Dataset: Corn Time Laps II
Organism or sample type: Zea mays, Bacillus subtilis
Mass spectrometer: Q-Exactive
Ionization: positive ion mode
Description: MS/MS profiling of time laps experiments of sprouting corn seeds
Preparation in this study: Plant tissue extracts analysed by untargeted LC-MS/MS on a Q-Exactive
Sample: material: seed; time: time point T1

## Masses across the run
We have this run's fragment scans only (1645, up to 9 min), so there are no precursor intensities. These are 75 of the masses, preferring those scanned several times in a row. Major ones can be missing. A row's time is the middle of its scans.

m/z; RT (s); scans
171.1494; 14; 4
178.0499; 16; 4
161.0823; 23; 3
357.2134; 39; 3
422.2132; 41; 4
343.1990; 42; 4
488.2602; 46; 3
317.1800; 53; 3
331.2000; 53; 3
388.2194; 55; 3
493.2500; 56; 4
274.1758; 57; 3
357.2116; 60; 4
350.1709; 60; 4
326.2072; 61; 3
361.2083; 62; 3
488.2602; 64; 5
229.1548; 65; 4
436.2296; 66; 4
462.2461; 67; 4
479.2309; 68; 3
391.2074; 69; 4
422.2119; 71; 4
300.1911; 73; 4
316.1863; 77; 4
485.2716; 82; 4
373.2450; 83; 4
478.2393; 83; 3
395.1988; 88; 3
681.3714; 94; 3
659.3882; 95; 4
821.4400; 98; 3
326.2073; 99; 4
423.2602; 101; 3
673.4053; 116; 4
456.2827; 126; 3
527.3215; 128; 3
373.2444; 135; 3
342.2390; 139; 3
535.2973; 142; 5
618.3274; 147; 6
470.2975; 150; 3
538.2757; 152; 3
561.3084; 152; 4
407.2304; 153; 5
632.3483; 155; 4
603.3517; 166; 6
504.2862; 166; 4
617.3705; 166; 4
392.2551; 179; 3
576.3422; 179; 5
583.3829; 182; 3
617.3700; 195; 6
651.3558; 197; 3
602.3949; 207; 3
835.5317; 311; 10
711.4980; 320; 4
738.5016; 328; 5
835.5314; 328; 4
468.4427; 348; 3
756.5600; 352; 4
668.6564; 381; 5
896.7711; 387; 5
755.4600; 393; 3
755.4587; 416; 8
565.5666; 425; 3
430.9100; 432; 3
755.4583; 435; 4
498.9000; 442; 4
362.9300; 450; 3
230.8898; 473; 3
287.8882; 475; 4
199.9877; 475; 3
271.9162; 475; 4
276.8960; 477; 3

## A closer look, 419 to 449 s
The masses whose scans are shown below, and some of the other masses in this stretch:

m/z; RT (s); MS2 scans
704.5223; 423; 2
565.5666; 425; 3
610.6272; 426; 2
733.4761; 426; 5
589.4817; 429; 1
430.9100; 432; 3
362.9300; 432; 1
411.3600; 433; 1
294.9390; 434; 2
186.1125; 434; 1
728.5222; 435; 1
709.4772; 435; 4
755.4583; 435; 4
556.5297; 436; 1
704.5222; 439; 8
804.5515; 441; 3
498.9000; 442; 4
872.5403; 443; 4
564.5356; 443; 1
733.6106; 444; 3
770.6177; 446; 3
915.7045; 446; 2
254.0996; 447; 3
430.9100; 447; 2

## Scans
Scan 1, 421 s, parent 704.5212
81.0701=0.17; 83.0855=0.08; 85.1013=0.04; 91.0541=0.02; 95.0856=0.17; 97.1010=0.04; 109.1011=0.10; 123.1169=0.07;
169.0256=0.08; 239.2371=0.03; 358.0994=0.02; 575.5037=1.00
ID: Composition C38H75NO8P+; not identified further. Likely class: Glycerophospholipids.
Fragment ions:
  m/z 575.5037 C37H67O4+
  m/z 169.0256 C4H10O5P+
  m/z 123.1169 C9H15+
  m/z 109.1011 C8H13+
  m/z 95.0856 C7H11+
  m/z 85.1013 C6H13+
  m/z 83.0855 C6H11+
  m/z 81.0701 C6H9+

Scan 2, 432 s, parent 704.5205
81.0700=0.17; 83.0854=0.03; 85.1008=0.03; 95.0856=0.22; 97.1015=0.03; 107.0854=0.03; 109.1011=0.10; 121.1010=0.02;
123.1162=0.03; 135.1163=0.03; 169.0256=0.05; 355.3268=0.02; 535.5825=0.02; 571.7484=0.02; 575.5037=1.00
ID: Composition C38H75NO8P+; not identified further. Likely class: Glycerophospholipids.
Fragment ions:
  m/z 575.5037 C37H67O4+
  m/z 169.0256 C4H10O5P+
  m/z 109.1011 C8H13+
  m/z 95.0856 C7H11+
  m/z 81.0700 C6H9+

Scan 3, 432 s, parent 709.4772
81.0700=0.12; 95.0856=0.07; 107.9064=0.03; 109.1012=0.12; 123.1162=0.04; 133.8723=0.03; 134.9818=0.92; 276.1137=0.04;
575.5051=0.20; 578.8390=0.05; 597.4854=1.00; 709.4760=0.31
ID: C38H71NaO8P+; most likely C38H71O8P as [M+Na]+. No structure assigned. Likely class: Glycerophospholipids.
Fragment ions:
  m/z 709.4760 precursor
  m/z 575.5051 C37H67O4+
  m/z 134.9818 CH5NaO4P+
  m/z 109.1012 C8H13+
  m/z 95.0856 C7H11+
  m/z 81.0700 C6H9+

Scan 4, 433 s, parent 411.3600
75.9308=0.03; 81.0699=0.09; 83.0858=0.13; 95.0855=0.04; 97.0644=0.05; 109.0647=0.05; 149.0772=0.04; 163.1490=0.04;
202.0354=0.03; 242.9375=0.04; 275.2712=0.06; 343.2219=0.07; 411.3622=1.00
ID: C29H47O+; most likely C29H46O as [M+H]+. No structure assigned. Likely class: Steroids and steroid derivatives. A better scan would help confirm this.
Fragment ions:
  m/z 411.3622 precursor
  m/z 163.1490 C12H19+
  m/z 109.0647 C7H9O+
  m/z 97.0644 C6H9O+
  m/z 95.0855 C7H11+
  m/z 83.0858 C6H11+
  m/z 81.0699 C6H9+
Possible structures for C29H46O [M+H]+ (probability):
  Stigmasta-4,6-dien-3-one, CCC(CCC(C)C1CCC2C3C=CC4=CC(=O)CCC4(C)C3CCC12C)C(C)C: 0.32
  Stigmasta-3,5-dien-7-one, CCC(CCC(C)C1CCC2C3C(=O)C=C4C=CCCC4(C)C3CCC12C)C(C)C: 0.05
  CCC(CCC(C)C1CCC2C3CC(=O)C4=CC=CCC4(C)C3CCC12C)C(C)C: 0.03
  not listed: 0.60

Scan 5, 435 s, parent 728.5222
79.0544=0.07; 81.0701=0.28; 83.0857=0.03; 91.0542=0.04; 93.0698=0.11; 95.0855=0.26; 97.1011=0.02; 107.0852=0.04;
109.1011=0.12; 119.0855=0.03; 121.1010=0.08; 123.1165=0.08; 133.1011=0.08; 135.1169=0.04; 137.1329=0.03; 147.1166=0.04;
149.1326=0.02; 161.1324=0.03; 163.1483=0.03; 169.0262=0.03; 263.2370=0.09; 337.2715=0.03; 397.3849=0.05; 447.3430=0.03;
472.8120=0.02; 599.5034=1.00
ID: Likely CCCCCC=CCC=CCCCCCCCC(=O)OCC(COP(=O)(O)OC)OC(=O)CCCCCCCC=CCC=CCCCCC or a close isomer (C40H71O8P, [M+NH4]+). Likely class: Glycerophospholipids.
Fragment ions:
  m/z 599.5034 C39H67O4+
  m/z 397.3849 C29H49+
  m/z 263.2370 C18H31O+
  m/z 133.1011 C10H13+
  m/z 123.1165 C9H15+
  m/z 121.1010 C9H13+
  m/z 109.1011 C8H13+
  m/z 107.0852 C8H11+
  m/z 95.0855 C7H11+
  m/z 93.0698 C7H9+
  m/z 81.0701 C6H9+
  m/z 79.0544 C6H7+

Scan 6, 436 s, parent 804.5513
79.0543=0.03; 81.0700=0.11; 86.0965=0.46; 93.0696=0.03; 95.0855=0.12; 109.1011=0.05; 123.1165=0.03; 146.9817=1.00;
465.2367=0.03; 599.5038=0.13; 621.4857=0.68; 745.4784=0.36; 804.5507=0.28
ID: Composition C44H80NNaO8P+; not identified further. Likely class: Glycerophospholipids.
Fragment ions:
  m/z 804.5507 precursor
  m/z 745.4784 C41H71NaO8P+ (loss of C3H9N)
  m/z 146.9817 C2H5NaO4P+
  m/z 109.1011 C8H13+
  m/z 95.0855 C7H11+
  m/z 86.0965 C5H12N+
  m/z 81.0700 C6H9+

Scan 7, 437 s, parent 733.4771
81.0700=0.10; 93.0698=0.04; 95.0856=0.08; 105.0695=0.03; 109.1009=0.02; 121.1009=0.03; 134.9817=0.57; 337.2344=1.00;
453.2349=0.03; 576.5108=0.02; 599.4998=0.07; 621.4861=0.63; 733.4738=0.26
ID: [M+Na]+ of C40H71O8P; a weak lead is CCCCCC=CCC=CCCCCCCCC(=O)OCC(COP(=O)(O)OC)OC(=O)CCCCCCCC=CCC=CCCCCC or something close to it.
Fragment ions:
  m/z 733.4738 precursor
  m/z 337.2344 C18H34NaO4+
  m/z 134.9817 CH5NaO4P+
  m/z 95.0856 C7H11+
  m/z 81.0700 C6H9+

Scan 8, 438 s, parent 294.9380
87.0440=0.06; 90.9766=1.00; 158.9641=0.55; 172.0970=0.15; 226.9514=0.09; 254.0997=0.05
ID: Likely salt cluster ion.

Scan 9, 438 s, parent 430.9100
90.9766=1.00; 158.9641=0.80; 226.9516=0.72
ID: Likely salt cluster ion.

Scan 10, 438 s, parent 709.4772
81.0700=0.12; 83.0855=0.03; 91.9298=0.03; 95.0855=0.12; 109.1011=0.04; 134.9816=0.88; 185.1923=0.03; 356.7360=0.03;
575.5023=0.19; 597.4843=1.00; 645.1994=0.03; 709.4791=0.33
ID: C38H71NaO8P+; most likely C38H71O8P as [M+Na]+. No structure assigned. Likely class: Glycerophospholipids.
Fragment ions:
  m/z 709.4791 precursor
  m/z 134.9816 CH5NaO4P+
  m/z 109.1011 C8H13+
  m/z 95.0855 C7H11+
  m/z 81.0700 C6H9+

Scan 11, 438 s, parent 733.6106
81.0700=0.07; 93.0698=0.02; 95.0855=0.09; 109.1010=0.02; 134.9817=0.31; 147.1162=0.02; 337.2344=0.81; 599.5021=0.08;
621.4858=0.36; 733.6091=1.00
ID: Low-mass fragments fit 95.0855 C7H11+, 81.0700 C6H9+.

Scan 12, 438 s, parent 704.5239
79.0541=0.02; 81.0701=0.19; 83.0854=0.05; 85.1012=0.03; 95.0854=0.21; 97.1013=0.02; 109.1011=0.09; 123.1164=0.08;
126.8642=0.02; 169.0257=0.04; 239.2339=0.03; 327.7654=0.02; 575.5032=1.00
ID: Composition C38H75NO8P+; not identified further. Likely class: Glycerophospholipids.
Fragment ions:
  m/z 575.5032 C37H67O4+
  m/z 169.0257 C4H10O5P+
  m/z 123.1164 C9H15+
  m/z 109.1011 C8H13+
  m/z 95.0854 C7H11+
  m/z 83.0854 C6H11+
  m/z 81.0701 C6H9+

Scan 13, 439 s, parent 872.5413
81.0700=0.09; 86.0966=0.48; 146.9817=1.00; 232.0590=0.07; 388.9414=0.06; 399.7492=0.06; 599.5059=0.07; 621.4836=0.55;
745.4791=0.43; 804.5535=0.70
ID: Low-mass fragments fit 86.0966 C5H12N+, 81.0700 C6H9+. Often a marker: 86.0966 (leucine or isoleucine immonium); isomers are possible.

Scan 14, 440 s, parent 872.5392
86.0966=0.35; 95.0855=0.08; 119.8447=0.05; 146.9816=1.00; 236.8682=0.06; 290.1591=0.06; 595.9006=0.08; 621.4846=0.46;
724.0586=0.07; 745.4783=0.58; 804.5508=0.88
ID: Low-mass fragments fit 95.0855 C7H11+, 86.0966 C5H12N+. Often a marker: 86.0966 (leucine or isoleucine immonium); isomers are possible.

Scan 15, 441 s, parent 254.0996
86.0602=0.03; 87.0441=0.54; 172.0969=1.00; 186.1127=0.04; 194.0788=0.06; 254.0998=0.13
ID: [M+Na]+ of C10H17NO5; best candidate, uncertain: 2-[acetyl(2-acetyloxyethyl)amino]ethyl acetate, CC(=O)OCCN(CCOC(C)=O)C(C)=O. Likely class: Carboxylic acids and derivatives.
Fragment ions:
  m/z 254.0998 precursor
  m/z 194.0788 C8H13NNaO3+ (loss of C2H4O2)
  m/z 172.0969 C8H14NO3+ (loss of C2H3NaO2)
  m/z 87.0441 C4H7O2+
Possible structures for C10H17NO5 [M+Na]+ (probability):
  2-[acetyl(2-acetyloxyethyl)amino]ethyl acetate, CC(=O)OCCN(CCOC(C)=O)C(C)=O: 0.65
  not listed: 0.35

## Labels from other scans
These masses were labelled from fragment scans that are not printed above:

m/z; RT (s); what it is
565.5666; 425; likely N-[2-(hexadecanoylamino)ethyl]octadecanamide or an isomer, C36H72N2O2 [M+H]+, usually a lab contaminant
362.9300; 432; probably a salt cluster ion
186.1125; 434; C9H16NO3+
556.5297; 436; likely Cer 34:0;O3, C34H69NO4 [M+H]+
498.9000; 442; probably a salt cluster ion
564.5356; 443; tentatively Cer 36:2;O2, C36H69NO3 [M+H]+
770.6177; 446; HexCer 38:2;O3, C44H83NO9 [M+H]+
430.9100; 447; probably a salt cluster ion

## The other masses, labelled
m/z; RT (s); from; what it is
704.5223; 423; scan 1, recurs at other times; C38H75NO8P+ (perhaps background, or a peak's tail)
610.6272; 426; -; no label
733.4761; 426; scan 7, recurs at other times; tentatively CCCCCC=CCC=CCCCCCCCC(=O)OCC(COP(=O)(O)OC)OC(=O)CCCCCCCC=CCC=CCCCCC or an isomer, C40H71O8P [M+Na]+ (perhaps background, or a peak's tail)
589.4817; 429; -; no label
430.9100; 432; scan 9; probably a salt cluster ion
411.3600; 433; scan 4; probably C29H46O [M+H]+
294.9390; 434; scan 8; probably a salt cluster ion
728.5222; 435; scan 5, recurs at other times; likely CCCCCC=CCC=CCCCCCCCC(=O)OCC(COP(=O)(O)OC)OC(=O)CCCCCCCC=CCC=CCCCCC or an isomer, C40H71O8P [M+NH4]+ (perhaps background, or a peak's tail)
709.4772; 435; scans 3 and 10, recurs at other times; probably C38H71O8P [M+Na]+ (perhaps background, or a peak's tail)
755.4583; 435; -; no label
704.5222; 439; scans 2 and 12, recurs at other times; C38H75NO8P+ (perhaps background, or a peak's tail)
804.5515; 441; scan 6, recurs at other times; C44H80NNaO8P+ (perhaps background, or a peak's tail)
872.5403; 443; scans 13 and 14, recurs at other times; no label (perhaps background, or a peak's tail)
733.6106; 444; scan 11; no label
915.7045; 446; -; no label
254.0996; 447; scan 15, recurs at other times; tentatively 2-[acetyl(2-acetyloxyethyl)amino]ethyl acetate, C10H17NO5 [M+Na]+, usually a lab contaminant (perhaps background, or a peak's tail)